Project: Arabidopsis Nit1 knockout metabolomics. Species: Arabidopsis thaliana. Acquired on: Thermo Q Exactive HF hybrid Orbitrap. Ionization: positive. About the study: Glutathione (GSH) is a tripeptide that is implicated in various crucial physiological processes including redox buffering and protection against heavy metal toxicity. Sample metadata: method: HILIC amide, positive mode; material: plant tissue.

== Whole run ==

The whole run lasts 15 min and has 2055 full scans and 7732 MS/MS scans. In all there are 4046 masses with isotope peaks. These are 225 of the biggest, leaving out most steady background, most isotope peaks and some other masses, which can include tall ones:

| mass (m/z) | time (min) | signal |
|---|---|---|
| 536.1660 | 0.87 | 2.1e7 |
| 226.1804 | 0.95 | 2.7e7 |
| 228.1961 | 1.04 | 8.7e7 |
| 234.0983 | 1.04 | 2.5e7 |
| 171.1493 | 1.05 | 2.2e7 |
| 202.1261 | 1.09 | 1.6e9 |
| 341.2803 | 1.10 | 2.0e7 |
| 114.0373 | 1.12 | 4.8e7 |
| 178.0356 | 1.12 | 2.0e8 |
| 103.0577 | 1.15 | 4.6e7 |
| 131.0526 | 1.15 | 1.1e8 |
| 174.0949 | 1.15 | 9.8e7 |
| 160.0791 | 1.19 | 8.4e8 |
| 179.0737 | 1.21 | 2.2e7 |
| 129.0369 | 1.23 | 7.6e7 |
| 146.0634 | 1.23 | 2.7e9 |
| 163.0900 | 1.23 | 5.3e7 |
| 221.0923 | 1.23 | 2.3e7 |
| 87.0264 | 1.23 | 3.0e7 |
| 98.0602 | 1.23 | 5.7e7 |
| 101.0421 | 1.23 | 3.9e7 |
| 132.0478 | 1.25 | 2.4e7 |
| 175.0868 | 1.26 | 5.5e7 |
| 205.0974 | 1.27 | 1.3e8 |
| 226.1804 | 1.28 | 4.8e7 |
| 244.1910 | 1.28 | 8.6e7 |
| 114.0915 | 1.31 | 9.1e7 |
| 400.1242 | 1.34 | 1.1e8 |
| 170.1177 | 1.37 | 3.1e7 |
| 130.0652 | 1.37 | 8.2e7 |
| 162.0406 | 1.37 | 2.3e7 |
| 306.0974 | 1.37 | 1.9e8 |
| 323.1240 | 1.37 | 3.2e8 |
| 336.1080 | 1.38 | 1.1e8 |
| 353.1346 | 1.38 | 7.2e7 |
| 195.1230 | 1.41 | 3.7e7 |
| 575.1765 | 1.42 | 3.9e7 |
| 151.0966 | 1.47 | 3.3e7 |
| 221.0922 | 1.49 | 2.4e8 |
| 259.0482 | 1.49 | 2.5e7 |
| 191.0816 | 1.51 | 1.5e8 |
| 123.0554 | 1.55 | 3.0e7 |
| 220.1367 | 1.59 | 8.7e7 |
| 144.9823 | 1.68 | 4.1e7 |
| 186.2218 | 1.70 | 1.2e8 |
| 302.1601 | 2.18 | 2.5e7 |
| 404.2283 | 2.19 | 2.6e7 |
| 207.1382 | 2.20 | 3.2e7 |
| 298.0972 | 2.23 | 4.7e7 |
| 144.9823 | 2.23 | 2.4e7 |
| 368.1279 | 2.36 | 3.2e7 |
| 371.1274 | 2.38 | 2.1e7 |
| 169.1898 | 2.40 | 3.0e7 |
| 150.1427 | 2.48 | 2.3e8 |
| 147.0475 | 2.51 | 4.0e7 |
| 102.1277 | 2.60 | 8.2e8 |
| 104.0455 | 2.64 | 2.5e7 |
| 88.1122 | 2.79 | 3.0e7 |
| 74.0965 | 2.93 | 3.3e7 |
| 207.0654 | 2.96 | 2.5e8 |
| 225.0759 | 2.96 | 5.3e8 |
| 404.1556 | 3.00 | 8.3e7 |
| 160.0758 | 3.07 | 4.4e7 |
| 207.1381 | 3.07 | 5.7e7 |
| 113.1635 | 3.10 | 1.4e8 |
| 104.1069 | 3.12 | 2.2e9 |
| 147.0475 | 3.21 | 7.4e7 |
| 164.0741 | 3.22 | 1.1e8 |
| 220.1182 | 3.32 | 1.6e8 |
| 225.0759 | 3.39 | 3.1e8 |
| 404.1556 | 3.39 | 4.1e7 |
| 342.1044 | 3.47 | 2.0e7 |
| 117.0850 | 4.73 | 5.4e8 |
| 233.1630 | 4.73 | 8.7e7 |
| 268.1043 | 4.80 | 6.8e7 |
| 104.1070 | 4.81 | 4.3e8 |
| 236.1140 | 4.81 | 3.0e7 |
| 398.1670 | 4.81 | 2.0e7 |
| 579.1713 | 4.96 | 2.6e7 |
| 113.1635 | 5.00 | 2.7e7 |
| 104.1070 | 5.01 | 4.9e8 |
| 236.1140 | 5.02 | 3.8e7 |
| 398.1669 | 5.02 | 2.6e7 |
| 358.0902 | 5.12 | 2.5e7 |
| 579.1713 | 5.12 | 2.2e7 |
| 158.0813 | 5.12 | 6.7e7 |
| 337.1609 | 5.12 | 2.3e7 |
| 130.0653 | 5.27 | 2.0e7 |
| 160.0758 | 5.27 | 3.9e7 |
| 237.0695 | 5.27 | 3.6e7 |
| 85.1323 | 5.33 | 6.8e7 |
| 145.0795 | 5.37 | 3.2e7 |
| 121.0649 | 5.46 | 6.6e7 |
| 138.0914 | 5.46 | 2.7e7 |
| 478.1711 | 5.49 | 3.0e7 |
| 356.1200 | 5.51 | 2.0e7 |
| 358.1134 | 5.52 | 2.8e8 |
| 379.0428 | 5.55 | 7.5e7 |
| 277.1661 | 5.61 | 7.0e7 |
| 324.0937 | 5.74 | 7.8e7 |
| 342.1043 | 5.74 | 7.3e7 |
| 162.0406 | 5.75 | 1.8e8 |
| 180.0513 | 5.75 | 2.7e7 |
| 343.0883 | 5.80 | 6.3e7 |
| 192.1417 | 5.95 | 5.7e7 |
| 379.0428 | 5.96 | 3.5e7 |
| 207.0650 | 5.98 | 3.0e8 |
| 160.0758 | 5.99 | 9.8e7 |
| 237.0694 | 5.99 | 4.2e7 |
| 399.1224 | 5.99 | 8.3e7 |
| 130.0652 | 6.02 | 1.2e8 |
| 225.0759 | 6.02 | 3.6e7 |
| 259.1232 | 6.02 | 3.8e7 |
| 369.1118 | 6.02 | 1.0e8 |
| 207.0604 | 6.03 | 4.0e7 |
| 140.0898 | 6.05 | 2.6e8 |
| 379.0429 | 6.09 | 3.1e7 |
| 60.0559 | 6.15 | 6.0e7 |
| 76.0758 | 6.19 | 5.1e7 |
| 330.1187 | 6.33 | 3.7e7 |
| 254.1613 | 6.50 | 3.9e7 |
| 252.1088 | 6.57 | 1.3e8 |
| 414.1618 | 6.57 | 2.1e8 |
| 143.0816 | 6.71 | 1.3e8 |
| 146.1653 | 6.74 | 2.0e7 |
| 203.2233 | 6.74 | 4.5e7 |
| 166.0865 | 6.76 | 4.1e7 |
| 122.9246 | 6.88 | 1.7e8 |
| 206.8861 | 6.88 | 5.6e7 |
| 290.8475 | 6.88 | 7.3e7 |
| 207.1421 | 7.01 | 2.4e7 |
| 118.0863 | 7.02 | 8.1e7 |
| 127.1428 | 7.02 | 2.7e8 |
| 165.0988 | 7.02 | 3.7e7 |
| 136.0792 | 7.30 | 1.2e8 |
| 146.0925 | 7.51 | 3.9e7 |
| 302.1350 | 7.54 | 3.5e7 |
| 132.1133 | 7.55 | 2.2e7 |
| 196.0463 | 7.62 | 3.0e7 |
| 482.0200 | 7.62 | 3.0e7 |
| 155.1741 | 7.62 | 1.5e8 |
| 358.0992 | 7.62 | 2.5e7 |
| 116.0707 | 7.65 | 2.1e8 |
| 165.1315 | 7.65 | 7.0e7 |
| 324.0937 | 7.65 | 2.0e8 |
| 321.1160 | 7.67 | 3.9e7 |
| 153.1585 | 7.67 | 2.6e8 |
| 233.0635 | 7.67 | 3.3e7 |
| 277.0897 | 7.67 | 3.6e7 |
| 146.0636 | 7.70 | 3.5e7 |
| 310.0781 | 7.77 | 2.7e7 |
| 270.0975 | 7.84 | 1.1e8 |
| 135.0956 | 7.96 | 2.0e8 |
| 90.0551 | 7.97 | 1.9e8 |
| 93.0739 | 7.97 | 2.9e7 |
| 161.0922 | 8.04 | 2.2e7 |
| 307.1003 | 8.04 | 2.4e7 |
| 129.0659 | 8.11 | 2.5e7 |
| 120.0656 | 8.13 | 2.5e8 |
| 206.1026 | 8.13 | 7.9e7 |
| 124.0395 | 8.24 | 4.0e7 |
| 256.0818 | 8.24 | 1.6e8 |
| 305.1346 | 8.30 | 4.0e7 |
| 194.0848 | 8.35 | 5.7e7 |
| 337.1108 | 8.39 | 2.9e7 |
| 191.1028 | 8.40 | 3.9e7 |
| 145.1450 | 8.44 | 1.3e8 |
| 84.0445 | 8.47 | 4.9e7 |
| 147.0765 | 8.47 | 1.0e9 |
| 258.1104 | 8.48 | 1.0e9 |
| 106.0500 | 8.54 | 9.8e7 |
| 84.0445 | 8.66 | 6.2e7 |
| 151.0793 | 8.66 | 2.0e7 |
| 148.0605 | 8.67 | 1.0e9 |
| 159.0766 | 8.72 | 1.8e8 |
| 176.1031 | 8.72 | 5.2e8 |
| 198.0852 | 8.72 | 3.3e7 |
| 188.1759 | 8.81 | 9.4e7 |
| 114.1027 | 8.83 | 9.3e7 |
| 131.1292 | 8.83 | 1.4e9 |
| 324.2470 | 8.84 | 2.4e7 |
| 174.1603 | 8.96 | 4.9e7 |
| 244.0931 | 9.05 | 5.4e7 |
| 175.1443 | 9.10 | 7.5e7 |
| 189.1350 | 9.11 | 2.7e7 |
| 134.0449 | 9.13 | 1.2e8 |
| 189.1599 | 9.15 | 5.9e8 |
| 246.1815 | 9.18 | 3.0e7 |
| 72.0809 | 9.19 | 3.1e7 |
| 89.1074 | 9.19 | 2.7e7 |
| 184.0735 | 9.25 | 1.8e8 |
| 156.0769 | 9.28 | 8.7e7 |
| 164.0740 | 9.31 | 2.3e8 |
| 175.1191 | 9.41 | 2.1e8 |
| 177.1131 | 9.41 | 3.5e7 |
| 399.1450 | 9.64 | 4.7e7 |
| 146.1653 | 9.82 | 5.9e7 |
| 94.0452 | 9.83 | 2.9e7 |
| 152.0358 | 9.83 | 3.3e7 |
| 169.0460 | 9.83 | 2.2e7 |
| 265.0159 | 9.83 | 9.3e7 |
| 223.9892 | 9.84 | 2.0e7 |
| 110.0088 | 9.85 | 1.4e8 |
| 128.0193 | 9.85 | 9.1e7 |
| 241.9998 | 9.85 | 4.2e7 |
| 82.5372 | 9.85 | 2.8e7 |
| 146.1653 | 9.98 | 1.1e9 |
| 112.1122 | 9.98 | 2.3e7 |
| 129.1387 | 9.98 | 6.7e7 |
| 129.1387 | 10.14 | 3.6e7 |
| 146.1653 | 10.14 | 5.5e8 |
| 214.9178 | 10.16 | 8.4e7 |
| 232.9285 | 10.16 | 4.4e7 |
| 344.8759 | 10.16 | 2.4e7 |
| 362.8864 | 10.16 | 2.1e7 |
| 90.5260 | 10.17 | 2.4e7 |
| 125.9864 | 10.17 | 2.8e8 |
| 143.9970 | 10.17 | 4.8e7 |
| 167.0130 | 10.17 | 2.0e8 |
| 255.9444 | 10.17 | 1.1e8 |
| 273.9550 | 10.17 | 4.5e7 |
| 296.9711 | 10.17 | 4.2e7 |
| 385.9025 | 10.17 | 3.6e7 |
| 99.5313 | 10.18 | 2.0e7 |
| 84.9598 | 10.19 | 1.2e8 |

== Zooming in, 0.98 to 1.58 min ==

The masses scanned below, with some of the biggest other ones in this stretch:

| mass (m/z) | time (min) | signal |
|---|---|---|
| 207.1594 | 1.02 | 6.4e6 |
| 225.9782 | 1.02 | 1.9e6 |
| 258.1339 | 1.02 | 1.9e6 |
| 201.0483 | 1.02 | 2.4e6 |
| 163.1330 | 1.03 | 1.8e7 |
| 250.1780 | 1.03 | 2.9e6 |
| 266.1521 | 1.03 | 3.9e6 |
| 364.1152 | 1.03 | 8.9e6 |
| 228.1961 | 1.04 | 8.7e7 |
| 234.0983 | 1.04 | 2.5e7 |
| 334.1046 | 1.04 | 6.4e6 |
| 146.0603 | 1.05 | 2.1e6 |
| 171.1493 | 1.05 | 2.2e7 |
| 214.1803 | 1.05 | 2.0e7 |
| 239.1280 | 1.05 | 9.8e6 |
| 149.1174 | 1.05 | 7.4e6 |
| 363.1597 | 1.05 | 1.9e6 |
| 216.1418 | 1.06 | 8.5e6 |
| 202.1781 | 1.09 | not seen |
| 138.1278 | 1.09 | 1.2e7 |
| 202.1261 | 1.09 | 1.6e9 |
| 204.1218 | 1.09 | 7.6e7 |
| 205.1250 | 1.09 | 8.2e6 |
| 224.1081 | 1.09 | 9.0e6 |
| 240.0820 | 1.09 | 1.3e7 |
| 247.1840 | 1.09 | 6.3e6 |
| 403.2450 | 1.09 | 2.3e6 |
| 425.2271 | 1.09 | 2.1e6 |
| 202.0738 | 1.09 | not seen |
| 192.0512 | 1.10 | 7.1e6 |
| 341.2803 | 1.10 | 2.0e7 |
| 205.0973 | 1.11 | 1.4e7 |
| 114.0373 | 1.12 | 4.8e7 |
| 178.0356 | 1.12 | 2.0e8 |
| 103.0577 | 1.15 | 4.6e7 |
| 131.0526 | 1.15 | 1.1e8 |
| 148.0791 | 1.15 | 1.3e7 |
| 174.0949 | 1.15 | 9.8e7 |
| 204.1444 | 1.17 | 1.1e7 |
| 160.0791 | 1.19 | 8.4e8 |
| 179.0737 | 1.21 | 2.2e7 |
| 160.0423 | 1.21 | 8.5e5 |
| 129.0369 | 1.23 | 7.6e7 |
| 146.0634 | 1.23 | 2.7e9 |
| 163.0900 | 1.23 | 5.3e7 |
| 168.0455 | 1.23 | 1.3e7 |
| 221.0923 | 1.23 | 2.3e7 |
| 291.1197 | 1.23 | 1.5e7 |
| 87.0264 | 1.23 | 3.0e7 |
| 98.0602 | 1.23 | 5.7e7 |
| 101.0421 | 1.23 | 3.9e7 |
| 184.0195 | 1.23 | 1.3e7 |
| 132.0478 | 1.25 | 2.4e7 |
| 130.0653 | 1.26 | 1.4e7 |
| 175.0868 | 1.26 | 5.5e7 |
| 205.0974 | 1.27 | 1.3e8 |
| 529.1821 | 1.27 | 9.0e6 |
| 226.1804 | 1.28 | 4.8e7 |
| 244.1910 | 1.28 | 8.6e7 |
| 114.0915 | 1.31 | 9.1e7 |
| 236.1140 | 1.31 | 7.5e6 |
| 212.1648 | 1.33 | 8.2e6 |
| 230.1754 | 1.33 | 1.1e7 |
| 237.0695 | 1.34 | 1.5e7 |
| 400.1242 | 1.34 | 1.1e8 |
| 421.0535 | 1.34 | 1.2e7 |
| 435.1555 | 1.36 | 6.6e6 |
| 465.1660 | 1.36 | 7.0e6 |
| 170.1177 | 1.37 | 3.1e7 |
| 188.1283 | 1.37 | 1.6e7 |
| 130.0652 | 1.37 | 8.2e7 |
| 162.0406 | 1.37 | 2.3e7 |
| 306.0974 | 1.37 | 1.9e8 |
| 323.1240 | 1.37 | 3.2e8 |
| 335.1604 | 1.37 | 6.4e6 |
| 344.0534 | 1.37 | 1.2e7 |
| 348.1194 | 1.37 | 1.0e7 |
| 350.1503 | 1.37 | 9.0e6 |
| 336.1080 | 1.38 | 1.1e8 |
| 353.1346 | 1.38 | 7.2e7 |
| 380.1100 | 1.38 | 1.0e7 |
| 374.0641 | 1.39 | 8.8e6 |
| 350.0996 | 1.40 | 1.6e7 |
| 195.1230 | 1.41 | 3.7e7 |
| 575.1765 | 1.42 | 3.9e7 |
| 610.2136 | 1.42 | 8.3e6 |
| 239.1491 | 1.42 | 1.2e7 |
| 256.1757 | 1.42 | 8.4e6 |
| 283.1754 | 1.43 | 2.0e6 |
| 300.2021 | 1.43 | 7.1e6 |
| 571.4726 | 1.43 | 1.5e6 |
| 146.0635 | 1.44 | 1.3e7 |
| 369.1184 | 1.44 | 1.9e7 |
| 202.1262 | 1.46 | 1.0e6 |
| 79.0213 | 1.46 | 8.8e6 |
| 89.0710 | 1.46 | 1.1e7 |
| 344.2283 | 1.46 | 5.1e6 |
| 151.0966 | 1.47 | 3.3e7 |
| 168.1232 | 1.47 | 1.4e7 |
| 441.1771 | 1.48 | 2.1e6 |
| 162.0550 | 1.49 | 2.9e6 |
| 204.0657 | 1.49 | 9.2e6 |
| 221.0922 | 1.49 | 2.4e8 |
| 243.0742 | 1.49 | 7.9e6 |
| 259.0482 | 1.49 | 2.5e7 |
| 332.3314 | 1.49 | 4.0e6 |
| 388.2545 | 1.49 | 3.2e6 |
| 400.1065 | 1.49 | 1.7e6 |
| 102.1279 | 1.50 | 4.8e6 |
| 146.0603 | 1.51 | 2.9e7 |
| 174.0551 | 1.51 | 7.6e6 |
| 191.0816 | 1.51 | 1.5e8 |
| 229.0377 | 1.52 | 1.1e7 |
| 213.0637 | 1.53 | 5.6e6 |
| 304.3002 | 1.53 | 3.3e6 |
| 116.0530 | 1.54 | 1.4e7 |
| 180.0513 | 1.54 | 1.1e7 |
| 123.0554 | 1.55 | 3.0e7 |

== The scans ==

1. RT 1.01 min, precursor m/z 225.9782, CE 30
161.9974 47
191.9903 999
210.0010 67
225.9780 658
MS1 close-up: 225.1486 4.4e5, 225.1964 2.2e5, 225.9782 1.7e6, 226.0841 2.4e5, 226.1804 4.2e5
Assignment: Ranked ion formulas (unconfirmed): C6H5NNaO5S+, score 0.22. Mass differences fit H2S to 191.9903.

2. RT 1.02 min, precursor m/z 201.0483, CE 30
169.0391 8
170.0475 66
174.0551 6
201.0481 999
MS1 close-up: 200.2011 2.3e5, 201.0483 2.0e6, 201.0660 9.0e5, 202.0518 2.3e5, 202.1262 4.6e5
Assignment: Reads as calcium adduct ion (CaC5H13N4S+).

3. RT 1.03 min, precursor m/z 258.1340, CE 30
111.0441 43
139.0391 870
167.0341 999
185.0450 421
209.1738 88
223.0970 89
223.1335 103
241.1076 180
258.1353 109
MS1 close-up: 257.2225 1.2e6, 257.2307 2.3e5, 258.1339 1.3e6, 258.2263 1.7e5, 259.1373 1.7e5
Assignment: Likely formula C12H16O5 ([M+NH4]+, ion C12H20NO5+).
Peak assignments: 111.0441 C6H7O2+; 139.0391 C7H7O3+; 185.0450 C8H9O5+ (loss of C4H11N); 223.0970 C12H15O4+ (loss of H2O + NH3); 241.1076 C12H17O5+ (loss of NH3); 258.1353 precursor

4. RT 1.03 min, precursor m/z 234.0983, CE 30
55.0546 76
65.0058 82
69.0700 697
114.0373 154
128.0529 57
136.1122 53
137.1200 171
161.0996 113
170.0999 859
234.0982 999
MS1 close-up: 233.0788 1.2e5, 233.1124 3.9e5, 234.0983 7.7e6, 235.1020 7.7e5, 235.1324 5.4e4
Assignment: [M+H]+ of C10H19NOS2, probably 1-isothiocyanato-8-methanesulfinyloctane, C[S+]([O-])CCCCCCCCN=C=S.
Peak assignments: 55.0546 C4H7+; 65.0058 CH5OS+; 69.0700 C5H9+; 114.0373 C5H8NS+ (piece *CCCCN=C=S); 128.0529 C6H10NS+ (piece *CCCCCN=C=S); 136.1122 C9H14N+; 161.0996 C8H17OS+ (piece *CCCCCCC[S+](C)[O-]); 170.0999 C9H16NS+ (piece *CCCCCCCCN=C=S); 234.0982 precursor
Structure candidates for C10H19NOS2 [M+H]+, most likely first: 1-isothiocyanato-8-methanesulfinyloctane, C[S+]([O-])CCCCCCCCN=C=S 0.82; none of these 0.18

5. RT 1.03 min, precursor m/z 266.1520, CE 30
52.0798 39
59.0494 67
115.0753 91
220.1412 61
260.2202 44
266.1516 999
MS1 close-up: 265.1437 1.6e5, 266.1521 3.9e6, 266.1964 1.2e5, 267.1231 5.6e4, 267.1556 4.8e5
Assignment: Tentatively 13-aminotridec-8-enoic acid, NCCCCC=CCCCCCCC(=O)O or a related isomer (C13H25NO2, [M+K]+). This ion alone may not settle the call.
Peak assignments: 59.0494 C3H7O+; 115.0753 C6H11O2+; 266.1516 precursor

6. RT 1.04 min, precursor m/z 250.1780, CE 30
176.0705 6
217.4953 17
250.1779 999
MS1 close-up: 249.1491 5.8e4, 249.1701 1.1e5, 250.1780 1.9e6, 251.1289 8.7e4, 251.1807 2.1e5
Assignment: Appears at about the same time as scan 5, and the two masses fit one molecule, C13H25NO2, as [M+K]+ there and [M+Na]+ here. That would make the ion C13H25NNaO2+.

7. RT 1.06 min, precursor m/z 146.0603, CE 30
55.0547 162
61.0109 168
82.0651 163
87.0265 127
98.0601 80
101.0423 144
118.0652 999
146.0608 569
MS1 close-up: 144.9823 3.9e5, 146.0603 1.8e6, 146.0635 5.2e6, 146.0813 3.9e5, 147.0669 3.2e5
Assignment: Tentative composition C9H8NO+. The spectrum may be mixed.
Peak assignments: 118.0652 C8H8N+ (loss of CO); 146.0608 precursor

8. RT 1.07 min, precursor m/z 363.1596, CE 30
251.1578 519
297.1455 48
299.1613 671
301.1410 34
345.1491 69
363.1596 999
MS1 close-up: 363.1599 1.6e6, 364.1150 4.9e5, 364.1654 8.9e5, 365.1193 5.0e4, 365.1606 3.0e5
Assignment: Mass differences fit H2O to 345.1491.

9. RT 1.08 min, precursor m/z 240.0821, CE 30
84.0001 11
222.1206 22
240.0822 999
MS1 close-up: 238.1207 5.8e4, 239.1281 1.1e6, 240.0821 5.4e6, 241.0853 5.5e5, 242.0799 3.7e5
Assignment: Ion formula C10H19KNOS+; adduct and structure open. This ion alone may not settle the call.

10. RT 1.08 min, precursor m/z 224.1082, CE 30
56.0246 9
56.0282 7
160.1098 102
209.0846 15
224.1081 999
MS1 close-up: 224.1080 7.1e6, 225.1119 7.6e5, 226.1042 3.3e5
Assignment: Appears at about the same time as scan 9, and together they fit one molecule, C10H19NOS, as [M+K]+ there and [M+Na]+ here. Tentatively 9-methanesulfinylnonanenitrile, C[S+]([O-])CCCCCCCCC#N (C10H19NOS, [M+Na]+).
Peak assignments: 160.1098 C9H15NNa+ (loss of CH4OS); 224.1081 precursor
Structure candidates for C10H19NOS [M+Na]+, most likely first: 9-methanesulfinylnonanenitrile, C[S+]([O-])CCCCCCCCC#N 0.61; none of these 0.39

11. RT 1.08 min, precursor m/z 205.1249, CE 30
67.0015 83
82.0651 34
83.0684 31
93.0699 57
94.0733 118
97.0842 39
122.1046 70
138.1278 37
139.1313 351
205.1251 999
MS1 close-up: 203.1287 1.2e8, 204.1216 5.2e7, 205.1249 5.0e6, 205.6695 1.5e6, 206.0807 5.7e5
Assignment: Unassigned.

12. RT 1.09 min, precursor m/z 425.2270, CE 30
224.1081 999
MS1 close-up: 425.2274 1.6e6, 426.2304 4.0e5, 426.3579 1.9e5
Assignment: Comes out with scan 10, and the two masses fit one molecule, C10H19NOS, as [M+Na]+ there and [2M+Na]+ here. Tentatively 9-methanesulfinylnonanenitrile, C[S+]([O-])CCCCCCCCC#N (C10H19NOS, [2M+Na]+). This ion alone may not settle the call.

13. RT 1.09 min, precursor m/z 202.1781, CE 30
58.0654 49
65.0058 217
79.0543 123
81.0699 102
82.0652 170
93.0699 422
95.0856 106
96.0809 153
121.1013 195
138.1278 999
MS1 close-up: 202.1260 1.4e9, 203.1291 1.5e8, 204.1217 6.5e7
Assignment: Unknown. The spectrum may be mixed.

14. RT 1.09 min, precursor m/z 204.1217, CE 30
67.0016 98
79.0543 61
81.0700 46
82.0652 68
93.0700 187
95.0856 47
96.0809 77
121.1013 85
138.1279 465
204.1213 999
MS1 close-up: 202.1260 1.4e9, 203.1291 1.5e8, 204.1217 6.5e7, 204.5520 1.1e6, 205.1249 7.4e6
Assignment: By mass alone: 138.1279 C9H16N+, 96.0809 C6H10N+, 95.0856 C7H11+, 82.0652 C5H8N+, 81.0700 C6H9+.

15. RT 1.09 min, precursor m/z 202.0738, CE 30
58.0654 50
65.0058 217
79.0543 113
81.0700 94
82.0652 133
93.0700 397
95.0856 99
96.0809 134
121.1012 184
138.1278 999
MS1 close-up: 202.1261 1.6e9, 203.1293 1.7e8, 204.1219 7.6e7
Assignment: By mass alone: 96.0809 C6H10N+, 95.0856 C7H11+, 93.0700 C7H9+, 82.0652 C5H8N+, 81.0700 C6H9+, 79.0543 C6H7+. The spectrum may be mixed.

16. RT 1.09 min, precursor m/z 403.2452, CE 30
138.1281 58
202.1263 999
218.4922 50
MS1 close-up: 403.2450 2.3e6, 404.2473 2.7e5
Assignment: Elutes with scan 10, and the two masses fit one molecule, C10H19NOS, as [M+Na]+ there and [2M+H]+ here. [2M+H]+ of C10H19NOS, probably 9-methanesulfinylnonanenitrile, C[S+]([O-])CCCCCCCCC#N. This ion alone may not settle the call.
Peak assignments: 138.1281 C9H16N+ (piece *CCCCCCCCC#N); 202.1263 C10H20NOS+

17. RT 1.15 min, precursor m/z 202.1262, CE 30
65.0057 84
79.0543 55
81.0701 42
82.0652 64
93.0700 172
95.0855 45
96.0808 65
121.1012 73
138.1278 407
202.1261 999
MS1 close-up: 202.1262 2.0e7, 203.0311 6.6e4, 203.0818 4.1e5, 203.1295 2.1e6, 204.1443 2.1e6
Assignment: Elutes with scan 16, and together they fit one molecule, C10H19NOS, as [2M+H]+ there and [M+H]+ here. Level 2: 9-methanesulfinylnonanenitrile | C10H19NOS | [M+H]+ | CS(=O)CCCCCCCCC#N No standard was run, so an isomer is possible.
Peak assignments: 79.0543 C6H7+; 81.0701 C6H9+; 82.0652 C5H8N+ (piece *CCCCC#N); 93.0700 C7H9+; 95.0855 C7H11+; 96.0808 C6H10N+ (piece *CCCCCC#N); 121.1012 C9H13+; 138.1278 C9H16N+ (piece *CCCCCCCCC#N); 202.1261 precursor

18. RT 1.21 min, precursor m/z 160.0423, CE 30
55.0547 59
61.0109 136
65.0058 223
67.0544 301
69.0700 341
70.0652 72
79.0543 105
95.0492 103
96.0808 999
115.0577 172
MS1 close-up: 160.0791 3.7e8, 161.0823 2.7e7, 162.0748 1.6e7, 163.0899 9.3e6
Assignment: Likely formula C6H9NO2S ([M+H]+, ion C6H10NO2S+). The spectrum may be mixed.
Peak assignments: 55.0547 C4H7+; 61.0109 C2H5S+ (loss of C4H5NO2); 65.0058 CH5OS+ (loss of C5H5NO); 67.0544 C5H7+ (loss of CH3NO2S); 69.0700 C5H9+ (loss of CHNO2S); 70.0652 C4H8N+ (loss of C2H2O2S); 79.0543 C6H7+ (loss of H3NO2S); 95.0492 C6H7O+ (loss of H3NOS); 96.0808 C6H10N+ (loss of O2S)

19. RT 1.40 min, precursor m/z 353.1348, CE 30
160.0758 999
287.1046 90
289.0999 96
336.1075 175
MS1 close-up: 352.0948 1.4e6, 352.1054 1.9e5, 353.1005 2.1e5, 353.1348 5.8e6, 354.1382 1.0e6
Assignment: Ion formula C16H21N2O7+; adduct and structure open.
Peak assignments: 160.0758 C10H10NO+; 336.1075 C16H18NO7+ (loss of NH3)

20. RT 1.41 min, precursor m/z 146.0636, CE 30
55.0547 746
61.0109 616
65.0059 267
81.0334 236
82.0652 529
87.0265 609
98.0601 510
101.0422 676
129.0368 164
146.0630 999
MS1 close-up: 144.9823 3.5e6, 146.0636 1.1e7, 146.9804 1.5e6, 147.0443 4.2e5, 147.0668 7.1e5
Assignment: Ion formula C6H12NOS+; adduct and structure open.
Peak assignments: 55.0547 C4H7+ (loss of C2H5NOS); 61.0109 C2H5S+ (loss of C4H7NO); 65.0059 CH5OS+ (loss of C5H7N); 81.0334 C5H5O+; 82.0652 C5H8N+ (loss of CH4OS); 87.0265 C4H7S+ (loss of C2H5NO); 98.0601 C5H8NO+ (loss of CH4S); 101.0422 C5H9S+ (loss of CH3NO); 129.0368 C6H9OS+ (loss of NH3); 146.0630 precursor

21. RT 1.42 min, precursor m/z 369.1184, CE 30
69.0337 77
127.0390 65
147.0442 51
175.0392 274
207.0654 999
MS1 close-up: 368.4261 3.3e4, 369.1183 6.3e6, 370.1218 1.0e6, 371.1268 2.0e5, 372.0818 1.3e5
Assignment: Ion formula C17H21O9+; adduct and structure open.
Peak assignments: 69.0337 C4H5O+; 127.0390 C6H7O3+; 147.0442 C9H7O2+; 175.0392 C10H7O3+; 207.0654 C11H11O4+

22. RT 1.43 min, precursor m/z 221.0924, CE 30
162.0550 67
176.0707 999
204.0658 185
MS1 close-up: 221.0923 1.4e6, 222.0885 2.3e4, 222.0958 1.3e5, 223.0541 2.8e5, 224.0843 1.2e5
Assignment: Likely formula C11H12N2O3 ([M+H]+, ion C11H13N2O3+).
Peak assignments: 162.0550 C9H8NO2+ (loss of C2H5NO); 176.0707 C10H10NO2+ (loss of CH3NO); 204.0658 C11H10NO3+ (loss of NH3)
Structure candidates for C11H12N2O3 [M+H]+, most likely first: 5-hydroxy-l-tryptophan, NC(Cc1c[nH]c2ccc(O)cc12)C(=O)O 0.24; 2-(5-methoxy-2-oxo-1,3-dihydroindol-3-yl)acetamide, COc1ccc2c(c1)C(CC(N)=O)C(=O)N2 0.05; 2-(6-hydroxy-5-methoxy-1H-indol-3-yl)acetamide, COc1cc2c(CC(N)=O)c[nH]c2cc1O 0.05; none of these 0.66

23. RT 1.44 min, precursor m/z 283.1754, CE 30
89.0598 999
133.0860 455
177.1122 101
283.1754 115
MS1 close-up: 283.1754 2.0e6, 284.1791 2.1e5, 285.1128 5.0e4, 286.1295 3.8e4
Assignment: [M+H]+ of Hexaethylene glycol (C12H26O7); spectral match. OCCOCCOCCOCCOCCOCCO.
Peak assignments: 89.0598 C4H9O2+ (piece *CCOCCO); 133.0860 C6H13O3+ (piece *CCOCCOCCO); 177.1122 C8H17O4+ (piece *CCOCCOCCOCCO); 283.1754 precursor

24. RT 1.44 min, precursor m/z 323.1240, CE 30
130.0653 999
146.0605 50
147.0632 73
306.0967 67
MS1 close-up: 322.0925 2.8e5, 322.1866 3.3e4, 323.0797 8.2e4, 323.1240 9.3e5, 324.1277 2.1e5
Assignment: Tentative composition C15H19N2O6+.
Peak assignments: 130.0653 C9H8N+; 146.0605 C9H8NO+; 306.0967 C15H16NO6+ (loss of NH3)
Structure candidates, most likely first: NCc1cn(C2OC(C(=O)O)C(O)C(O)C2O)c2ccccc12 as [M+H]+ (in silico) 0.13; O=C1OC2C(O)COC2(O)C1(O)Cc1c[nH]c2ccccc12 as [M+NH4]+ 0.10; O=C1OC2C(O)COC2(OCc2c[nH]c3ccccc23)C1O as [M+NH4]+ 0.04; none of these 0.73

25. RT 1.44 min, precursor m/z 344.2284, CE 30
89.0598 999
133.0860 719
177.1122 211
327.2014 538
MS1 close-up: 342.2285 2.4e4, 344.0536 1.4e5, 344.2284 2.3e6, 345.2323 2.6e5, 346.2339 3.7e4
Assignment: [M+NH4]+ of C14H30O8: heptaethylene glycol, OCCOCCOCCOCCOCCOCCOCCO. Likely class: Organooxygen compounds.
Peak assignments: 89.0598 C4H9O2+ (piece *CCOCCO); 133.0860 C6H13O3+ (piece *CCOCCOCCO); 177.1122 C8H17O4+ (piece *CCOCCOCCOCCO); 327.2014 C14H31O8+ (loss of NH3)
Structure candidates for C14H30O8 [M+NH4]+, most likely first: heptaethylene glycol, OCCOCCOCCOCCOCCOCCOCCO 0.96; none of these 0.04

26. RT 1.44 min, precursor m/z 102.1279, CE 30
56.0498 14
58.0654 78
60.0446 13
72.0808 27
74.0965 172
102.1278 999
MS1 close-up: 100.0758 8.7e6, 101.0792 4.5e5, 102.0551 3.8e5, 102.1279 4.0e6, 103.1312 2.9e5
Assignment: Ion formula C6H16N+; adduct and structure open.
Peak assignments: 58.0654 C3H8N+ (loss of C3H8); 72.0808 C4H10N+ (loss of C2H6); 74.0965 C4H12N+ (loss of C2H4); 102.1278 precursor

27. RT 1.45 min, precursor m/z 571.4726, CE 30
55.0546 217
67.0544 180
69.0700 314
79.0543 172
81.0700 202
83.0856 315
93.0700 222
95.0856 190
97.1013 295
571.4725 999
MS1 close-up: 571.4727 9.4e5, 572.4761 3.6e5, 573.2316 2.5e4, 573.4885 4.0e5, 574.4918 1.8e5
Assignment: Ion formula C37H63O4+; adduct and structure open.
Peak assignments: 55.0546 C4H7+; 67.0544 C5H7+; 69.0700 C5H9+; 79.0543 C6H7+; 81.0700 C6H9+; 83.0856 C6H11+; 93.0700 C7H9+; 95.0856 C7H11+; 97.1013 C7H13+; 571.4725 precursor

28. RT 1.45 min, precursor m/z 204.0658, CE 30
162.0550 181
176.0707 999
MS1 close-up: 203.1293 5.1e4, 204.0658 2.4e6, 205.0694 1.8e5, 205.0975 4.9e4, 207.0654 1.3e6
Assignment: Comes out with scan 22, and together they fit one molecule, C11H12N2O3, as [M+H]+ there and [M+H-NH3]+ here. So this ion is probably C11H10NO3+.
Peak assignments: 162.0550 C9H8NO2+ (loss of C2H2O); 176.0707 C10H10NO2+ (loss of CO)

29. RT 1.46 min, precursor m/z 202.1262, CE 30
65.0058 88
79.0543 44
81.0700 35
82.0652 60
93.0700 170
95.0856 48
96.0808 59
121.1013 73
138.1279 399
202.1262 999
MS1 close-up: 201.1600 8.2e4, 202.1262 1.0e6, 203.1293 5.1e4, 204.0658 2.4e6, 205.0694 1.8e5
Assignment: 9-methanesulfinylnonanenitrile, C10H19NOS, [M+H]+, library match (level 2). SMILES N#CCCCCCCCCS(C)=O A positional isomer or stereoisomer could give the same spectrum.
Peak assignments: 79.0543 C6H7+; 81.0700 C6H9+; 82.0652 C5H8N+ (piece *CCCCC#N); 93.0700 C7H9+; 95.0856 C7H11+; 96.0808 C6H10N+ (piece *CCCCCC#N); 121.1013 C9H13+; 138.1279 C9H16N+ (piece *CCCCCCCCC#N); 202.1262 precursor

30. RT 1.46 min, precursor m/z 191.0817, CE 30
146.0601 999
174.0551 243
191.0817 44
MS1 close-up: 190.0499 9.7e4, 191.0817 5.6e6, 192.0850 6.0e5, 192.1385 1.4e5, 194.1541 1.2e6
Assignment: Ion formula C10H11N2O2+; adduct and structure open. Likely class: Indoles and derivatives.
Peak assignments: 146.0601 C9H8NO+ (loss of CH3NO); 174.0551 C10H8NO2+ (loss of NH3); 191.0817 precursor

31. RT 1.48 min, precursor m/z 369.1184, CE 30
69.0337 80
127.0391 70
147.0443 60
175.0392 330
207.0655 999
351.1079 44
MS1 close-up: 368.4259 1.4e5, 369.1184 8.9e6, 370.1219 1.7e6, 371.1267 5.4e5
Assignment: Ion formula C17H21O9+; adduct and structure open.
Peak assignments: 69.0337 C4H5O+; 127.0391 C6H7O3+; 147.0443 C9H7O2+; 175.0392 C10H7O3+; 207.0655 C11H11O4+; 351.1079 C17H19O8+ (loss of H2O)

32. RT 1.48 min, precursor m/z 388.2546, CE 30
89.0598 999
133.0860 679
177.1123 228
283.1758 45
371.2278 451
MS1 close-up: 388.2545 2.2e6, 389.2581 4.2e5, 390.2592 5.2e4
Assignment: [M+NH4]+ of C16H34O9: Octaethylene glycol, OCCOCCOCCOCCOCCOCCOCCOCCO. Likely class: Organooxygen compounds.
Peak assignments: 89.0598 C4H9O2+ (piece *CCOCCO); 133.0860 C6H13O3+ (piece *CCOCCOCCO); 177.1123 C8H17O4+ (piece *CCOCCOCCOCCO); 283.1758 C12H27O7+ (piece *OCCOCCOCCOCCOCCOCCO); 371.2278 C16H35O9+ (loss of NH3)
Structure candidates for C16H34O9 [M+NH4]+, most likely first: Octaethylene glycol, OCCOCCOCCOCCOCCOCCOCCOCCO 0.92; none of these 0.08

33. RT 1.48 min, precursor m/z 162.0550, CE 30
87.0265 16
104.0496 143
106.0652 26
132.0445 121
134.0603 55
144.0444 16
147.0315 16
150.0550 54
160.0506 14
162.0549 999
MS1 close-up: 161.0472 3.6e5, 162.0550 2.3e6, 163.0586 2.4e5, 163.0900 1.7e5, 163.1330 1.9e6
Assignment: Ion formula C9H8NO2+; adduct and structure open.
Peak assignments: 104.0496 C7H6N+ (loss of C2H2O2); 106.0652 C7H8N+ (loss of C2O2); 132.0445 C8H6NO+ (loss of CH2O); 134.0603 C8H8NO+ (loss of CO); 144.0444 C9H6NO+ (loss of H2O); 147.0315 C8H5NO2+•

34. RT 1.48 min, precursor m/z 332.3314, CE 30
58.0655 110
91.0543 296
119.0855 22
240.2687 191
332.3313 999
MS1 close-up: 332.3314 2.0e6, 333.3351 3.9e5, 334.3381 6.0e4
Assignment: Ion formula C23H42N+; adduct and structure open. Likely class: Benzene and substituted derivatives.
Peak assignments: 58.0655 C3H8N+; 91.0543 C7H7+; 119.0855 C9H11+; 240.2687 C16H34N+ (loss of C7H8); 332.3313 precursor

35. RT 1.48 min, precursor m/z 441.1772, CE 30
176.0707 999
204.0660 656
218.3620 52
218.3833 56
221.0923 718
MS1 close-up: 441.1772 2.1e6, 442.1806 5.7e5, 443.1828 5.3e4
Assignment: Comes out with scan 22, and the two masses fit one molecule, C11H12N2O3, as [M+H]+ there and [2M+H]+ here. So this ion is probably C22H25N4O6+.
Peak assignments: 176.0707 C10H10NO2+; 204.0660 C11H10NO3+; 221.0923 C11H13N2O3+

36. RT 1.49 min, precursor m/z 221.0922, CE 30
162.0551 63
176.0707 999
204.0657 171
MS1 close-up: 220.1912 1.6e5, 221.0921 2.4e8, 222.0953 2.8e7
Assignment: Likely formula C11H12N2O3 ([M+H]+, ion C11H13N2O3+).
Peak assignments: 162.0551 C9H8NO2+ (loss of C2H5NO); 176.0707 C10H10NO2+ (loss of CH3NO); 204.0657 C11H10NO3+ (loss of NH3)
Structure candidates for C11H12N2O3 [M+H]+, most likely first: 5-hydroxy-l-tryptophan, NC(Cc1c[nH]c2ccc(O)cc12)C(=O)O 0.24; 2-(5-methoxy-2-oxo-1,3-dihydroindol-3-yl)acetamide, COc1ccc2c(c1)C(CC(N)=O)C(=O)N2 0.05; 2-(6-hydroxy-5-methoxy-1H-indol-3-yl)acetamide, COc1cc2c(CC(N)=O)c[nH]c2cc1O 0.05; none of these 0.66

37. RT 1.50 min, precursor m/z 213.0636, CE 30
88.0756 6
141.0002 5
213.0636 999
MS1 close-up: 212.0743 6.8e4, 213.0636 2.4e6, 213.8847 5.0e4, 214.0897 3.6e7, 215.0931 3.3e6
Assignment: Comes out with scan 30, and the two masses fit one molecule, C10H10N2O2, as [M+H]+ there and [M+Na]+ here. So this ion is probably C10H10N2NaO2+.

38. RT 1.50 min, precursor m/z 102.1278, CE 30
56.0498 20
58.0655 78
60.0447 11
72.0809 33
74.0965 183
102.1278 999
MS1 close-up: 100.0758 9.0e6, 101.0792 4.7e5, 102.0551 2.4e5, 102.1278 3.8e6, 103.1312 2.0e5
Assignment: Ion formula C6H16N+; adduct and structure open.
Peak assignments: 58.0655 C3H8N+ (loss of C3H8); 72.0809 C4H10N+ (loss of C2H6); 74.0965 C4H12N+ (loss of C2H4); 102.1278 precursor

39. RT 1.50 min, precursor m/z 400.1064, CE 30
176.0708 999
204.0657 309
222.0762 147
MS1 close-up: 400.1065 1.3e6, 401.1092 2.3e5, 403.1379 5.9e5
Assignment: Tentative composition C17H22NO8S+.
Peak assignments: 176.0708 C10H10NO2+; 204.0657 C11H10NO3+; 222.0762 C11H12NO4+

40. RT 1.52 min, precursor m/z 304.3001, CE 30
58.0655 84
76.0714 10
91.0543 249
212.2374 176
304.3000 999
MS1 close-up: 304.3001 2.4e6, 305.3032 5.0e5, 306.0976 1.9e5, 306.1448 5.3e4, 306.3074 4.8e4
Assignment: Ion formula C21H38N+; adduct and structure open. Likely class: Benzene and substituted derivatives.
Peak assignments: 58.0655 C3H8N+; 91.0543 C7H7+; 212.2374 C14H30N+ (loss of C7H8); 304.3000 precursor

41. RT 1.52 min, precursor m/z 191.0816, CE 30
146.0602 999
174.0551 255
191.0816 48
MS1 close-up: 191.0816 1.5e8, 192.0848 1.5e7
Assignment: Ion formula C10H11N2O2+; adduct and structure open.
Peak assignments: 146.0602 C9H8NO+ (loss of CH3NO); 174.0551 C10H8NO2+ (loss of NH3); 191.0816 precursor

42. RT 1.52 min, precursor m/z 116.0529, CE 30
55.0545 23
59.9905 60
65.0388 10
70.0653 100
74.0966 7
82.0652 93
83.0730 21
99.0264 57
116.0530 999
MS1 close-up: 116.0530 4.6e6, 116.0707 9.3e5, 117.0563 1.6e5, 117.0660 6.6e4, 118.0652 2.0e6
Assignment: Ion formula C5H10NS+; adduct and structure open.
Peak assignments: 55.0545 C4H7+ (loss of CH3NS); 59.9905 CH2NS+ (loss of C4H8); 65.0388 C5H5+; 70.0653 C4H8N+ (loss of CH2S); 82.0652 C5H8N+ (loss of H2S); 99.0264 C5H7S+ (loss of NH3); 116.0530 precursor

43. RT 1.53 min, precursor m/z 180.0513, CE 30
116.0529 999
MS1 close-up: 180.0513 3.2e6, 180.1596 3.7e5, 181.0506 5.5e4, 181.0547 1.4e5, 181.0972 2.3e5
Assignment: Likely formula C6H13NOS2 ([M+H]+, ion C6H14NOS2+).
Peak assignments: 116.0529 C5H10NS+ (loss of CH4OS)

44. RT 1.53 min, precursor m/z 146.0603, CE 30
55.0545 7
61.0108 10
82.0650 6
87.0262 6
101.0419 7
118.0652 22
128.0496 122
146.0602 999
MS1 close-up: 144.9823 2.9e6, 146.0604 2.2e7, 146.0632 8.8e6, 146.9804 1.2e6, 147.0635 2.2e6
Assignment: Comes out with scan 30, whose fragments include this mass, so it may be a piece broken off in the ion source. From this scan alone: Ion formula C9H8NO+; adduct and structure open.
Peak assignments: 118.0652 C8H8N+ (loss of CO); 128.0496 C9H6N+ (loss of H2O); 146.0602 precursor

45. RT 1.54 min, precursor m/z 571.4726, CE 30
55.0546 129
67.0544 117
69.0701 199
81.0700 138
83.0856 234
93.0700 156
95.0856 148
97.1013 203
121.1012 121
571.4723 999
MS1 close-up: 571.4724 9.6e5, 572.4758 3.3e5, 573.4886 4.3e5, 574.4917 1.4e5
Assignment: Ion formula C37H63O4+; adduct and structure open.
Peak assignments: 55.0546 C4H7+; 67.0544 C5H7+; 69.0701 C5H9+; 81.0700 C6H9+; 83.0856 C6H11+; 93.0700 C7H9+; 95.0856 C7H11+; 97.1013 C7H13+; 121.1012 C9H13+; 571.4723 precursor

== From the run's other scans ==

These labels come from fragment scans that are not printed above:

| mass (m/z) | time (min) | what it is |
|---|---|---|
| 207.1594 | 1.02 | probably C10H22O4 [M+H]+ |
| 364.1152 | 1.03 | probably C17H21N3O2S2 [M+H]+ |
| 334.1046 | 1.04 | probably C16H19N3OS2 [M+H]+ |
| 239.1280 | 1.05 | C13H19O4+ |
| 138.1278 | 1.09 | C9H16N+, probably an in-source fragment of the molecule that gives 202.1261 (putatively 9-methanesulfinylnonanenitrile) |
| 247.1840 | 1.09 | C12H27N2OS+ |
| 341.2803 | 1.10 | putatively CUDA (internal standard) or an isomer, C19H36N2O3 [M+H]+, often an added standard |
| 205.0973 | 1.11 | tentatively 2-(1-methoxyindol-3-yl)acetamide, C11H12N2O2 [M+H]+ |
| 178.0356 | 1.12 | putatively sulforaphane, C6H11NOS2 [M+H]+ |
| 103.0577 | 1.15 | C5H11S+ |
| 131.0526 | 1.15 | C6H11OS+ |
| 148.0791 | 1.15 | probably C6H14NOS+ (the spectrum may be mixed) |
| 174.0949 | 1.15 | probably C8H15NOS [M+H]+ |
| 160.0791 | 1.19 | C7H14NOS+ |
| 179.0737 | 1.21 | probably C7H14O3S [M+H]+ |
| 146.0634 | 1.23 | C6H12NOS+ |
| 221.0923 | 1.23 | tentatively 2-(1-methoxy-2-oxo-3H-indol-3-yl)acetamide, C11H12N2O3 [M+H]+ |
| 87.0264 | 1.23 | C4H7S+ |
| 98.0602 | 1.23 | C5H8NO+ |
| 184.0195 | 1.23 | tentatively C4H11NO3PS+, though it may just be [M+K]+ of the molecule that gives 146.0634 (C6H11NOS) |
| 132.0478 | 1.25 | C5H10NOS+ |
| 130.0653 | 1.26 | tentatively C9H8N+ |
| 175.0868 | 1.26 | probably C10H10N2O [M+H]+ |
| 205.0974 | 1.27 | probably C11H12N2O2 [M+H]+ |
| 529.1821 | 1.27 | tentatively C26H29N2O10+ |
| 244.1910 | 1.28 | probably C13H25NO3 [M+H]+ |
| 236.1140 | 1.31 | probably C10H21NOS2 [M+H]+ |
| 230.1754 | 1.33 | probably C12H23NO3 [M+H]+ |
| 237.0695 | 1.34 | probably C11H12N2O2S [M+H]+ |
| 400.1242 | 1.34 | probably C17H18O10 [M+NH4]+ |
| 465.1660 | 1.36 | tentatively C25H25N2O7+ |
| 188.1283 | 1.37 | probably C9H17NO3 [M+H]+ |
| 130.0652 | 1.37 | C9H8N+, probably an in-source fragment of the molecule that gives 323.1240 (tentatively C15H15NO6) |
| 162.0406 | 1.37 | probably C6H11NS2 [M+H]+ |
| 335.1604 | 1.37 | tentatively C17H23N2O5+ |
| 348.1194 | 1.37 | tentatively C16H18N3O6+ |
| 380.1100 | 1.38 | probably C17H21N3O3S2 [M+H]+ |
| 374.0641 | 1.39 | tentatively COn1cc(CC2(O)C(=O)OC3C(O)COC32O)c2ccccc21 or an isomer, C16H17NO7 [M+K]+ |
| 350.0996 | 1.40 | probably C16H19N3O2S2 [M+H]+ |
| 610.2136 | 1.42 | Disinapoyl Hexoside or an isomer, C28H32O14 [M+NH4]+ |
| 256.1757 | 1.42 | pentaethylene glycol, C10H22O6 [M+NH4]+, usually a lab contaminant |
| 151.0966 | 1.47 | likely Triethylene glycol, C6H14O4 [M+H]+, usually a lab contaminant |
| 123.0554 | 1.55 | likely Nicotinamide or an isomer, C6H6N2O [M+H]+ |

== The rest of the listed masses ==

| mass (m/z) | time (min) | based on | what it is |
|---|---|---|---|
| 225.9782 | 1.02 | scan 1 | unassigned |
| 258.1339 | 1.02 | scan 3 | probably C12H16O5 [M+NH4]+ |
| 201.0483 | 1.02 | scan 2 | probably a calcium adduct ion |
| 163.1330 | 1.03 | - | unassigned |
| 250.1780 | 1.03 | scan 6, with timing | probably [M+Na]+ of the molecule that gives 266.1521 (tentatively 13-aminotridec-8-enoic acid or an isomer) |
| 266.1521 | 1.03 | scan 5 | tentatively 13-aminotridec-8-enoic acid or an isomer, C13H25NO2 [M+K]+ |
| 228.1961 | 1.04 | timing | probably [M+H]+ of the molecule that gives 266.1521 (tentatively 13-aminotridec-8-enoic acid or an isomer) |
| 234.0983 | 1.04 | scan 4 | likely 1-isothiocyanato-8-methanesulfinyloctane, C10H19NOS2 [M+H]+ |
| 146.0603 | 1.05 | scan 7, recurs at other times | tentatively C9H8NO+ (the spectrum may be mixed) (perhaps background, or a peak's tail) |
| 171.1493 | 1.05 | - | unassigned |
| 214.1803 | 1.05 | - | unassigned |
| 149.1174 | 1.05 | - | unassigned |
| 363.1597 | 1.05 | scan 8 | unassigned |
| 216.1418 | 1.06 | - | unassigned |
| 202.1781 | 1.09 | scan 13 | unassigned |
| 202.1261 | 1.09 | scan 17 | putatively 9-methanesulfinylnonanenitrile, C10H19NOS [M+H]+ |
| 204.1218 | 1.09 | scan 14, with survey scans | probably an isotope peak of 202.1261 |
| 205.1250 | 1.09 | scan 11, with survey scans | probably an isotope peak of 202.1261 |
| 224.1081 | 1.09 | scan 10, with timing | probably [M+Na]+ of the molecule that gives 202.1261 (putatively 9-methanesulfinylnonanenitrile) |
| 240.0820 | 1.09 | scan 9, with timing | probably [M+K]+ of the molecule that gives 202.1261 (putatively 9-methanesulfinylnonanenitrile) |
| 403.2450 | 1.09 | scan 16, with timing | probably [2M+H]+ of the molecule that gives 202.1261 (putatively 9-methanesulfinylnonanenitrile) |
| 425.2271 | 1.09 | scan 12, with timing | probably [2M+Na]+ of the molecule that gives 202.1261 (putatively 9-methanesulfinylnonanenitrile) |
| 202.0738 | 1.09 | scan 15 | unassigned |
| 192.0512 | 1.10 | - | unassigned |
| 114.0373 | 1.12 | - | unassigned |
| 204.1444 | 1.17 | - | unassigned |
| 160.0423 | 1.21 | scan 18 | probably C6H9NO2S [M+H]+ (the spectrum may be mixed) |
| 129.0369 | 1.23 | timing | probably [M+H-NH3]+ of the molecule that gives 146.0634 (C6H11NOS) |
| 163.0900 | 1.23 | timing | probably [M+NH4]+ of the molecule that gives 146.0634 (C6H11NOS) |
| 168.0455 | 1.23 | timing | probably [M+Na]+ of the molecule that gives 146.0634 (C6H11NOS) |
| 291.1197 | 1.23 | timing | probably [2M+H]+ of the molecule that gives 146.0634 (C6H11NOS) |
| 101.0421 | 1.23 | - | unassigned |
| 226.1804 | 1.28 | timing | probably [M+H-H2O]+ of the molecule that gives 244.1910 (C13H25NO3) |
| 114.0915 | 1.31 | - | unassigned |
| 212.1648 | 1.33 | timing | probably [M+H-H2O]+ of the molecule that gives 230.1754 (C12H23NO3) |
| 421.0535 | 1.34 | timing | probably [M+K]+ of the molecule that gives 400.1242 (C17H18O10) |
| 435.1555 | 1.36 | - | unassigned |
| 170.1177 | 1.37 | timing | probably [M+H-H2O]+ of the molecule that gives 188.1283 (C9H17NO3) |
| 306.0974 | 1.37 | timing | probably [M+H]+ of the molecule that gives 323.1240 (tentatively C15H15NO6) |
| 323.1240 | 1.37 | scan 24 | tentatively C15H19N2O6+, which with 306.0974, 344.0534 and 130.0652 fits [M+NH4]+ of C15H15NO6 |
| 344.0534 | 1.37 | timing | probably [M+K]+ of the molecule that gives 323.1240 (tentatively C15H15NO6) |
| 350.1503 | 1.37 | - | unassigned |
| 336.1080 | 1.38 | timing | probably [M+H]+ of the molecule that gives 374.0641 (tentatively COn1cc(CC2(O)C(=O)OC3C(O)COC32O)c2ccccc21 or an isomer) |
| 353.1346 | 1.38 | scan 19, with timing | probably [M+NH4]+ of the molecule that gives 374.0641 (tentatively COn1cc(CC2(O)C(=O)OC3C(O)COC32O)c2ccccc21 or an isomer) |
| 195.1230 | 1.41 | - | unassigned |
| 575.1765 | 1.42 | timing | probably [M+H-H2O]+ of the molecule that gives 610.2136 (Disinapoyl Hexoside or an isomer) |
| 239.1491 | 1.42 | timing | probably [M+H]+ of the molecule that gives 256.1757 (pentaethylene glycol), usually a lab contaminant |
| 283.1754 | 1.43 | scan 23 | putatively Hexaethylene glycol, C12H26O7 [M+H]+, usually a lab contaminant |
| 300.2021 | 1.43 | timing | probably [M+NH4]+ of the molecule that gives 283.1754 (putatively Hexaethylene glycol), usually a lab contaminant |
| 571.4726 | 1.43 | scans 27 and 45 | C37H63O4+ |
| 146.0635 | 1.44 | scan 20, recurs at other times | C6H12NOS+ (perhaps background, or a peak's tail) |
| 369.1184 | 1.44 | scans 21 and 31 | C17H21O9+ |
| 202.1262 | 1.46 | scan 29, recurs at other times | putatively 9-methanesulfinylnonanenitrile, C10H19NOS [M+H]+ (perhaps background, or a peak's tail) |
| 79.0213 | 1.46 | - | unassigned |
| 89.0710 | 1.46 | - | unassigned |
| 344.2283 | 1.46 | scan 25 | heptaethylene glycol, C14H30O8 [M+NH4]+, usually a lab contaminant |
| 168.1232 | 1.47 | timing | probably [M+NH4]+ of the molecule that gives 151.0966 (likely Triethylene glycol), usually a lab contaminant |
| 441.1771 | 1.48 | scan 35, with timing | probably [2M+H]+ of the molecule that gives 221.0922 (C11H12N2O3) |
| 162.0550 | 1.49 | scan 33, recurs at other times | C9H8NO2+ (perhaps background, or a peak's tail) |
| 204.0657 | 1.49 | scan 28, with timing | probably [M+H-NH3]+ of the molecule that gives 221.0922 (C11H12N2O3) |
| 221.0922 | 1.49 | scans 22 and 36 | probably C11H12N2O3 [M+H]+ |
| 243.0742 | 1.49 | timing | probably [M+Na]+ of the molecule that gives 221.0922 (C11H12N2O3) |
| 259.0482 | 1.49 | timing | probably [M+K]+ of the molecule that gives 221.0922 (C11H12N2O3) |
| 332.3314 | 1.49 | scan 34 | C23H42N+ |
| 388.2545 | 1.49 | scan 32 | Octaethylene glycol, C16H34O9 [M+NH4]+, usually a lab contaminant |
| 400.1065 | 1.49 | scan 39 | tentatively C17H22NO8S+ |
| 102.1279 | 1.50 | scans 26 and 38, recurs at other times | C6H16N+ (perhaps background, or a peak's tail) |
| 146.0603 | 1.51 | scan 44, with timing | C9H8NO+, probably an in-source fragment of the molecule that gives 191.0816 (C10H10N2O2) |
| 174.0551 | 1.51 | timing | probably [M+H-NH3]+ of the molecule that gives 191.0816 (C10H10N2O2) |
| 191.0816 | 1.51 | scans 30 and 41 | C10H11N2O2+, which with 213.0637, 229.0377, 174.0551 and 146.0603 fits [M+H]+ of C10H10N2O2 |
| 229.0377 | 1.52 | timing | probably [M+K]+ of the molecule that gives 191.0816 (C10H10N2O2) |
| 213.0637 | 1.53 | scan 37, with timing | probably [M+Na]+ of the molecule that gives 191.0816 (C10H10N2O2) |
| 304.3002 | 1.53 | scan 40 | C21H38N+ |
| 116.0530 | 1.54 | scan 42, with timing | C5H10NS+, probably an in-source fragment of the molecule that gives 180.0513 (C6H13NOS2) |
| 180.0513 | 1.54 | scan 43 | probably C6H13NOS2 [M+H]+ |

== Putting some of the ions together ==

- At 1.03 min, 3 masses probably come from one molecule, tentatively 13-aminotridec-8-enoic acid or an isomer (C13H25NO2): 266.1521 [M+K]+, 228.1961 [M+H]+ and 250.1780 [M+Na]+.
- At 1.09 min, 6 masses probably come from one molecule, putatively 9-methanesulfinylnonanenitrile (C10H19NOS): 202.1261 [M+H]+, 224.1081 [M+Na]+, 240.0820 [M+K]+, 403.2450 [2M+H]+, 425.2271 [2M+Na]+ and 138.1278 fragment.
- At 1.23 min, 5 masses probably come from one molecule, C6H11NOS: 146.0634 [M+H]+, 168.0455 [M+Na]+, 163.0900 [M+NH4]+, 291.1197 [2M+H]+ and 129.0369 [M+H-NH3]+.
- At 1.28 min, 2 masses probably come from one molecule, C13H25NO3: 244.1910 [M+H]+ and 226.1804 [M+H-H2O]+.
- At 1.33 min, 2 masses probably come from one molecule, C12H23NO3: 230.1754 [M+H]+ and 212.1648 [M+H-H2O]+.
- At 1.34 min, 2 masses probably come from one molecule, C17H18O10: 400.1242 [M+NH4]+ and 421.0535 [M+K]+.
- At 1.37 min, 2 masses probably come from one molecule, C9H17NO3: 188.1283 [M+H]+ and 170.1177 [M+H-H2O]+.
- At 1.37 min, 4 masses probably come from one molecule, C15H15NO6: 323.1240 [M+NH4]+, 306.0974 [M+H]+, 344.0534 [M+K]+ and 130.0652 fragment.
- At 1.39 min, 3 masses probably come from one molecule, tentatively COn1cc(CC2(O)C(=O)OC3C(O)COC32O)c2ccccc21 or an isomer (C16H17NO7): 374.0641 [M+K]+, 336.1080 [M+H]+ and 353.1346 [M+NH4]+.
- At 1.42 min, 2 masses probably come from one molecule, Disinapoyl Hexoside or an isomer (C28H32O14): 610.2136 [M+NH4]+ and 575.1765 [M+H-H2O]+.
- At 1.42 min, 2 masses probably come from one molecule, pentaethylene glycol (C10H22O6), usually a lab contaminant: 256.1757 [M+NH4]+ and 239.1491 [M+H]+.
- At 1.43 min, 2 masses probably come from one molecule, putatively Hexaethylene glycol (C12H26O7), usually a lab contaminant: 283.1754 [M+H]+ and 300.2021 [M+NH4]+.
- At 1.47 min, 2 masses probably come from one molecule, likely Triethylene glycol (C6H14O4), usually a lab contaminant: 151.0966 [M+H]+ and 168.1232 [M+NH4]+.
- At 1.49 min, 5 masses probably come from one molecule, C11H12N2O3: 221.0922 [M+H]+, 243.0742 [M+Na]+, 259.0482 [M+K]+, 441.1771 [2M+H]+ and 204.0657 [M+H-NH3]+.
- At 1.51 min, 5 masses probably come from one molecule, C10H10N2O2: 191.0816 [M+H]+, 213.0637 [M+Na]+, 229.0377 [M+K]+, 174.0551 [M+H-NH3]+ and 146.0603 fragment.
- At 1.54 min, 2 masses probably come from one molecule, C6H13NOS2: 180.0513 [M+H]+ and 116.0530 fragment.